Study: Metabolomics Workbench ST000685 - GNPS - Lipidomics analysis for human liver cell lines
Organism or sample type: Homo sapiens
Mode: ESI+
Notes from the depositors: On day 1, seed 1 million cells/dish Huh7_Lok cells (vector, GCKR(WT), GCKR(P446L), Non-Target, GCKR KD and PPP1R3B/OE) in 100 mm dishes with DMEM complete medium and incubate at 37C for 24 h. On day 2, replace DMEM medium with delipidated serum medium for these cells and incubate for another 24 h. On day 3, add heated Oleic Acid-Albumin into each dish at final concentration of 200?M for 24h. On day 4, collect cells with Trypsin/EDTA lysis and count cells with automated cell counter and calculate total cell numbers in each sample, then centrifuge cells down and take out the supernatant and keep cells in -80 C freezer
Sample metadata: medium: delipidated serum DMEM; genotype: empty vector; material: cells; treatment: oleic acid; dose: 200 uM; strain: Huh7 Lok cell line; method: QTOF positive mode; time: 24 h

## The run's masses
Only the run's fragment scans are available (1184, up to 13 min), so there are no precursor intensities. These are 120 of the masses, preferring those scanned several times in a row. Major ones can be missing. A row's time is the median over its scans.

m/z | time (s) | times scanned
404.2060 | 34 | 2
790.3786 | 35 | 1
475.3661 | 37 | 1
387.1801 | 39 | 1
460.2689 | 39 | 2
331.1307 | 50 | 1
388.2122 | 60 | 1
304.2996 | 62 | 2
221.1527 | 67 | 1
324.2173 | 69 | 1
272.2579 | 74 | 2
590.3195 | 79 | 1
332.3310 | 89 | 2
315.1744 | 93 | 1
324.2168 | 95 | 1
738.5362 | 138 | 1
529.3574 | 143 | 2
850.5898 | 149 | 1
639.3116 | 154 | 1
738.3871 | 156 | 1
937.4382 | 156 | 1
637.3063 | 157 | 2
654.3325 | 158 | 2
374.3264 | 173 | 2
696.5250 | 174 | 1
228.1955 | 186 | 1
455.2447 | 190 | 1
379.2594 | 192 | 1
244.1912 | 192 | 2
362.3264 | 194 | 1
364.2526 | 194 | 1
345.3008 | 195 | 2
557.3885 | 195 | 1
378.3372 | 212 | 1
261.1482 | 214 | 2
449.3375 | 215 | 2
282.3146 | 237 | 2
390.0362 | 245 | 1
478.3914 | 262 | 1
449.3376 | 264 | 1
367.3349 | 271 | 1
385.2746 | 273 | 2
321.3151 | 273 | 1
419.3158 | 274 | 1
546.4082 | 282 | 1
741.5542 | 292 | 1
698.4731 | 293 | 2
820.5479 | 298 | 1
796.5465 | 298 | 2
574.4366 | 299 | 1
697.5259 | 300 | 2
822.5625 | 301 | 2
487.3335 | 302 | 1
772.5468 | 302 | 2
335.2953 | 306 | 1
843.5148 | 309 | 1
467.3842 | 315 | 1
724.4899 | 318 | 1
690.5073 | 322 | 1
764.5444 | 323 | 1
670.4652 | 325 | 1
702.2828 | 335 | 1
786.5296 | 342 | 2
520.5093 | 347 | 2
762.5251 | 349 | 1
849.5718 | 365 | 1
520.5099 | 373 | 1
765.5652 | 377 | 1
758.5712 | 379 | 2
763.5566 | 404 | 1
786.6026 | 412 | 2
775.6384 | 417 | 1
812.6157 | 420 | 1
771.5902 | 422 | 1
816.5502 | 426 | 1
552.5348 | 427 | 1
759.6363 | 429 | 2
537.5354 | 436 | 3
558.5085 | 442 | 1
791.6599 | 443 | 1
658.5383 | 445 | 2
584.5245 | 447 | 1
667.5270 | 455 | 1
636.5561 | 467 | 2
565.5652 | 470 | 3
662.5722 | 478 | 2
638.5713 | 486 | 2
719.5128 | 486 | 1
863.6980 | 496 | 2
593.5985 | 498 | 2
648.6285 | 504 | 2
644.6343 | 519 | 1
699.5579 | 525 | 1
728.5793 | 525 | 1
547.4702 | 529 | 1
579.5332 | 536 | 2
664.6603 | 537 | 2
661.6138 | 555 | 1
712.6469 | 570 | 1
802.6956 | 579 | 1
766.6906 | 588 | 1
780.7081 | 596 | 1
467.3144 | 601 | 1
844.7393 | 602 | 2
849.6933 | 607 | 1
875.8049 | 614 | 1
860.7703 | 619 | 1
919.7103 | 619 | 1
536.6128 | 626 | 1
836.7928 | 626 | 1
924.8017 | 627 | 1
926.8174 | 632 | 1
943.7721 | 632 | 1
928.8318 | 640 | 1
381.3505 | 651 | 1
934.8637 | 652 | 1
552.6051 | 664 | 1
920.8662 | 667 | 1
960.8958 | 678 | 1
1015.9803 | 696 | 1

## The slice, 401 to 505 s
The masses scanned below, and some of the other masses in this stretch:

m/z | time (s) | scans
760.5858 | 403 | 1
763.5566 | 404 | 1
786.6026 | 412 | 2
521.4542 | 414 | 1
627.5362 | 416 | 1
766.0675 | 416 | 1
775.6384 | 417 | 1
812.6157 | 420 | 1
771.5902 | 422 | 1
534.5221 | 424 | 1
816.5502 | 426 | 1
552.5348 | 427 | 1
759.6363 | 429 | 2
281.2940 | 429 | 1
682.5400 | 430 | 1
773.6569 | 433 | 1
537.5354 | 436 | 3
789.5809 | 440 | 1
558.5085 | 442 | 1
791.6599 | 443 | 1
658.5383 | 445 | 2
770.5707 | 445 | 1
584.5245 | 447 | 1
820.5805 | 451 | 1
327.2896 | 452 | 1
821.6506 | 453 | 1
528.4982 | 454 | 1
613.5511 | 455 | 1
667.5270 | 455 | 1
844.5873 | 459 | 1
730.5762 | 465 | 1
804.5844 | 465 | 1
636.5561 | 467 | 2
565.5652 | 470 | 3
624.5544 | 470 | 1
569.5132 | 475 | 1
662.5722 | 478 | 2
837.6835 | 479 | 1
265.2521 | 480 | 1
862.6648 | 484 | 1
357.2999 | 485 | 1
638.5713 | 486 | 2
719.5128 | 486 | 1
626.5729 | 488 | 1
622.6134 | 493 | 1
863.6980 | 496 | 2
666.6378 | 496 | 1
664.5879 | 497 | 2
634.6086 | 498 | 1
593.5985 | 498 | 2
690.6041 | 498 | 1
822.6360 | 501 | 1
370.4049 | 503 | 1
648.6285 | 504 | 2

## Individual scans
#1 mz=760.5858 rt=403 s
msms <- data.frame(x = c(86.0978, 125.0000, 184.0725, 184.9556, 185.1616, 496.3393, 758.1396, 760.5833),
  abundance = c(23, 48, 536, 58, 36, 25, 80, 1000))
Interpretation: phosphatidylcholine; PC 34:1; C42H82NO8P; [M+H]+. Only the total of carbons and double bonds is known.
Annotated peaks:
125.0000 C2H6O4P+
184.0725 C5H15NO4P+
496.3393 C24H51NO7P+
760.5833 precursor

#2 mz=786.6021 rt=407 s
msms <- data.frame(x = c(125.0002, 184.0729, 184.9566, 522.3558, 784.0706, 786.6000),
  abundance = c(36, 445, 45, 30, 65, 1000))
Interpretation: Lipid: PC 36:2 (C44H84NO8P, [M+H]+).
Annotated peaks:
125.0002 C2H6O4P+
184.0729 C5H15NO4P+
522.3558 C26H53NO7P+
786.6000 precursor

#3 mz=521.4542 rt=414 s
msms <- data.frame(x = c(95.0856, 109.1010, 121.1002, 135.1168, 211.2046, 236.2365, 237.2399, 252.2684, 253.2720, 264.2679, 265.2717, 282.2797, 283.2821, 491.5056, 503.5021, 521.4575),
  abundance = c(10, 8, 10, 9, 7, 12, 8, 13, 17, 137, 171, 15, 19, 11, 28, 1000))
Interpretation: Low-mass fragments fit 135.1168 C10H15+, 121.1002 C9H13+, 95.0856 C7H11+. No formula scored well. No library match.

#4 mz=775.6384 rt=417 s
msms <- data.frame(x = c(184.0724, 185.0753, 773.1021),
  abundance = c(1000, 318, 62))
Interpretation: Likely the lipid SM 38:1;O3 (C43H88N2O7P, [M]+). Estimated probability 0.85.
Annotated peaks:
184.0724 C5H15NO4P+

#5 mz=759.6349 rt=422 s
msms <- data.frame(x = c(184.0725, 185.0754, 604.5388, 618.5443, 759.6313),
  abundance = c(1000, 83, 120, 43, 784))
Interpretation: SM 38:1;O2, C43H87N2O6P, [M+H]+; sphingomyelin by its class-specific fragments.
Annotated peaks:
184.0725 C5H15NO4P+
604.5388 C35H75NO4P+
759.6313 precursor

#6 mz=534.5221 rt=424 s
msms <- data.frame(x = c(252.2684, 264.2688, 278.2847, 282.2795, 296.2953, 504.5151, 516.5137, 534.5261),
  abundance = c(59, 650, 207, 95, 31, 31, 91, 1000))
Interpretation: Composition C35H68NO2+; not identified further. Estimated probability 1.00.
Annotated peaks:
252.2684 C17H34N+
264.2688 C18H34N+
278.2847 C19H36N+
282.2795 C18H36NO+
296.2953 C19H38NO+
504.5151 C34H66NO+
516.5137 C35H66NO+
534.5261 precursor

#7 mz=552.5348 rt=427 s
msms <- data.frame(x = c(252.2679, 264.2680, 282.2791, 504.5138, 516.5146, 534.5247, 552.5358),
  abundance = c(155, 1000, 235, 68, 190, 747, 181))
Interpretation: The fragments point to ceramide: Cer 18:1;O2/17:0, C35H69NO3, [M+H]+.
Annotated peaks:
252.2679 C17H34N+
264.2680 C18H34N+
282.2791 C18H36NO+
504.5138 C34H66NO+
516.5146 C35H66NO+
534.5247 C35H68NO2+
552.5358 precursor

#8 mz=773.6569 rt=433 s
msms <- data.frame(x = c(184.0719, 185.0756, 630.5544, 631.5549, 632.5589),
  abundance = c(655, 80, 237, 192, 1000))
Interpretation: Fragments are those of a sphingomyelin. Mass fits SM 39:1;O2, C44H89N2O6P, as [M+H]+.
Annotated peaks:
184.0719 C5H15NO4P+
630.5544 C37H77NO4P+

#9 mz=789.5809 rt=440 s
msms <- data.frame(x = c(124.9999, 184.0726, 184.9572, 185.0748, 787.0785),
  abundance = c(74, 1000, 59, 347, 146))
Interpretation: Best ion formula, uncertain: C42H82N2O9P+. A better scan would help confirm this. Estimated probability 0.65.
Annotated peaks:
124.9999 C2H6O4P+
184.0726 C5H15NO4P+

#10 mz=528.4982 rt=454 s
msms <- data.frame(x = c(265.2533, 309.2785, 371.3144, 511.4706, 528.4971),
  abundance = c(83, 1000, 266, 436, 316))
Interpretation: Likely formula C32H62O4 ([M+NH4]+, ion C32H66NO4+).

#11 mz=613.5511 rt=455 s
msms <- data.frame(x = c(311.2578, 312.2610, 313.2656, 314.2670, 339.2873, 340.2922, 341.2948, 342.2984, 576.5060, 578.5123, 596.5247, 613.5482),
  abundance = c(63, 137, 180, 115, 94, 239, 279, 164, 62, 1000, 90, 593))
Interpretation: Best ion formula, uncertain: C36H73N2O5+. This ion alone may not settle the call. Estimated probability 0.50.
Annotated peaks:
311.2578 C19H35O3+
314.2670 C18H36NO3+
339.2873 C21H39O3+
342.2984 C20H40NO3+
578.5123 C36H68NO4+
596.5247 C36H70NO5+
613.5482 precursor

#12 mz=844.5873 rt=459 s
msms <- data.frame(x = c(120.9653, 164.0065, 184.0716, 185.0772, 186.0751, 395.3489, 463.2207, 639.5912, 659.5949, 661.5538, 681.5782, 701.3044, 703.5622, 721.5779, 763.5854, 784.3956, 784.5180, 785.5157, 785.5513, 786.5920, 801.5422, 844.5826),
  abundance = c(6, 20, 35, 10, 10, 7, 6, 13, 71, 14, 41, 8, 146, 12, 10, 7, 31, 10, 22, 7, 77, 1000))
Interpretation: Best ion formula, uncertain: C47H84NNaO8P+. This ion alone may not settle the call. Estimated probability 0.57.
Annotated peaks:
639.5912 C40H79O5+
703.5622 C45H76NaO4+
785.5513 C47H78O7P+
801.5422 C45H79NaO8P+
844.5826 precursor

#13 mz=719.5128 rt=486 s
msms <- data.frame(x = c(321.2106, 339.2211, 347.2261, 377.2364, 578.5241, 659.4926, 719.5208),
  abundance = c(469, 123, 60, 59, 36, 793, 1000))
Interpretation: Precursor loses C2H4O2 to 659.4926. Tentative formulas, best first: C39H77O7P2+ 0.26. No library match.

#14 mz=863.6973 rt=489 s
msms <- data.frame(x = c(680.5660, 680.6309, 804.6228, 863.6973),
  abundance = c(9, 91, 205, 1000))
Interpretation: Likely formula C49H97N2O6P ([M+Na]+, ion C49H97N2NaO6P+). Estimated probability 0.95. Likely class: Sphingolipids.
Annotated peaks:
804.6228 C46H88NNaO6P+
863.6973 precursor

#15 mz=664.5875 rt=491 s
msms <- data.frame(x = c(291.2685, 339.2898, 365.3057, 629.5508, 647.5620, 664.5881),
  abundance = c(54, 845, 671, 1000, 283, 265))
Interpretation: Level 3: DG 18:1_20:2 | C41H74O5 | [M+NH4]+.
Annotated peaks:
291.2685 C20H35O+
339.2898 C21H39O3+
365.3057 C23H41O3+
629.5508 C41H73O4+
647.5620 C41H75O5+
664.5881 precursor

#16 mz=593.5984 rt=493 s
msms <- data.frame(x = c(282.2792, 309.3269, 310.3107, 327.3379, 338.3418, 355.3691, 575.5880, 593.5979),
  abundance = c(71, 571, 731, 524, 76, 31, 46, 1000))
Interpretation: Composition C38H77N2O2+; not identified further. Estimated probability 1.00. Likely class: Fatty Acyls.
Annotated peaks:
282.2792 C18H36NO+
309.3269 C20H41N2+
310.3107 C20H40NO+
327.3379 C20H43N2O+
338.3418 C22H44NO+
355.3691 C22H47N2O+
575.5880 C38H75N2O+
593.5979 precursor

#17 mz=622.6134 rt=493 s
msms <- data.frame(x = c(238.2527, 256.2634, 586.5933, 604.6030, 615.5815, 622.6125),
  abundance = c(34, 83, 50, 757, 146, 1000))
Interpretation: Tentatively the lipid Cer 40:1;O2 (C40H79NO3, [M+H]+). Estimated probability 0.58.
Annotated peaks:
238.2527 C16H32N+
256.2634 C16H34NO+
586.5933 C40H76NO+
604.6030 C40H78NO2+

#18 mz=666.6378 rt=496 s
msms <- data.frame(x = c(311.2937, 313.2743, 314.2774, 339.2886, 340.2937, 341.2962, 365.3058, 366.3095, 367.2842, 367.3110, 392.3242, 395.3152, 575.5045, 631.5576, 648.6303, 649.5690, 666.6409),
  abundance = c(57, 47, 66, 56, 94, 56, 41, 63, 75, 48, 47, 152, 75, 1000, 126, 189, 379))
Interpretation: Composition C42H84NO4+; not identified further. A better scan would help confirm this.

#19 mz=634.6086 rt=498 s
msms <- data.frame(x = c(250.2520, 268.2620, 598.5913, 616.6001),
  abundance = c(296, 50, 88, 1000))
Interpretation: Likely formula C41H79NO3 ([M+H]+, ion C41H80NO3+). Estimated probability 0.99. Likely class: Sphingolipids.
Annotated peaks:
250.2520 C17H32N+
268.2620 C17H34NO+
598.5913 C41H76NO+
616.6001 C41H78NO2+

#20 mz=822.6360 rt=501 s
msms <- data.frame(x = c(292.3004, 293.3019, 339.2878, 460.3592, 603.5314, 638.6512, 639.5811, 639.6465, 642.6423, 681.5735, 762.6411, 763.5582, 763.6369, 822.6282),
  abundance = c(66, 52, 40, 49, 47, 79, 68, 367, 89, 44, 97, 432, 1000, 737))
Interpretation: Composition C46H90NNaO7P+; not identified further. This ion alone may not settle the call.

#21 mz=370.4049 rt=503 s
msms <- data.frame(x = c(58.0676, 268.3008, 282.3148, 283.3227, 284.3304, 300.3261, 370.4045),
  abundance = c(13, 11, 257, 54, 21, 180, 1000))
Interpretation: Composition C24H52NO+; not identified further. Estimated probability 0.99. Likely class: Organonitrogen compounds.
Annotated peaks:
268.3008 C18H38N+
282.3148 C19H40N+
284.3304 C19H42N+
300.3261 C19H42NO+
370.4045 precursor

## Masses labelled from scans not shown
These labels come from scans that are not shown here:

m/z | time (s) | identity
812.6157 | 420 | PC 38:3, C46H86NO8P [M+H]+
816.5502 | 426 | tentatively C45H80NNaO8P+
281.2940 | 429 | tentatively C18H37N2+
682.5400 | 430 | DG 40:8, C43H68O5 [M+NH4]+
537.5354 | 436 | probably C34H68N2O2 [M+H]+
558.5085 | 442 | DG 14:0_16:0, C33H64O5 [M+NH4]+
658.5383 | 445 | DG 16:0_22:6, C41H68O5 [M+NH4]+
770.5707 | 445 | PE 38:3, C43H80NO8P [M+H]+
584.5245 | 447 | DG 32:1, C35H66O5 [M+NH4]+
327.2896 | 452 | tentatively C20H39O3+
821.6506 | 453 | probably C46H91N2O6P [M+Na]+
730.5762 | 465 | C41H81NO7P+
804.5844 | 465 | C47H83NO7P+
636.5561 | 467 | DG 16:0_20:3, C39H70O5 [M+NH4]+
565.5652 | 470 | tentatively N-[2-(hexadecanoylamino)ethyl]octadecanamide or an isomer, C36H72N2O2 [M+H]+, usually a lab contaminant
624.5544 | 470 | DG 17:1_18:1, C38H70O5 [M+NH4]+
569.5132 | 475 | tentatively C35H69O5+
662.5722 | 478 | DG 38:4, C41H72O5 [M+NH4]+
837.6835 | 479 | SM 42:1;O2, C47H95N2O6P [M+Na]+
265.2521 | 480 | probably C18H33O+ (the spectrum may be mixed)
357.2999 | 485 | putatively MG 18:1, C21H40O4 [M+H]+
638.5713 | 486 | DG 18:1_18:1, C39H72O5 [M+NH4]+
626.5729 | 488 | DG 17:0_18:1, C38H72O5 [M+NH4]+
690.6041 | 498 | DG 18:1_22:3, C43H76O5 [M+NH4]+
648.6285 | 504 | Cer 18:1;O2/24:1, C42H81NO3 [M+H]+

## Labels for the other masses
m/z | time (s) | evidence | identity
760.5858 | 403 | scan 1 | PC 34:1, C42H82NO8P [M+H]+
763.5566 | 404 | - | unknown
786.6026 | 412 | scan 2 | PC 36:2, C44H84NO8P [M+H]+
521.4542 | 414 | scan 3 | unknown
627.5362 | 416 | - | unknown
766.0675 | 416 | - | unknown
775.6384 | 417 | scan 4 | likely SM 38:1;O3, C43H88N2O7P [M]+
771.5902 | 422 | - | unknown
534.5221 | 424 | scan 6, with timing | probably [M+H-H2O]+ of the molecule that gives 552.5348 (Cer 18:1;O2/17:0)
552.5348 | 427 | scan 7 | Cer 18:1;O2/17:0, C35H69NO3 [M+H]+
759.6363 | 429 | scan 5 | SM 38:1;O2, C43H87N2O6P [M+H]+
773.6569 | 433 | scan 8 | SM 39:1;O2, C44H89N2O6P [M+H]+
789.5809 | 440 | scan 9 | tentatively C42H82N2O9P+
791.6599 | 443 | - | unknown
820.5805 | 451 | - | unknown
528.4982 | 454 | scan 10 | probably C32H62O4 [M+NH4]+
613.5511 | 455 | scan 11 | tentatively C36H73N2O5+
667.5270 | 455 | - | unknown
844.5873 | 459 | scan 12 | tentatively C47H84NNaO8P+
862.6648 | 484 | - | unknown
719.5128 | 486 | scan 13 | unknown
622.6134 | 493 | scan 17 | tentatively Cer 40:1;O2, C40H79NO3 [M+H]+
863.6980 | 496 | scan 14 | probably C49H97N2O6P [M+Na]+
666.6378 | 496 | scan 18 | probably C42H84NO4+
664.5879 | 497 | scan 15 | DG 18:1_20:2, C41H74O5 [M+NH4]+
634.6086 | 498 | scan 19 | probably C41H79NO3 [M+H]+
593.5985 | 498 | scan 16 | C38H77N2O2+
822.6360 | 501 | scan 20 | probably C46H90NNaO7P+
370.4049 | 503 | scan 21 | C24H52NO+

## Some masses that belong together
- At 427 s, 2 masses probably come from one molecule, Cer 18:1;O2/17:0 (C35H69NO3): 552.5348 [M+H]+ and 534.5221 [M+H-H2O]+.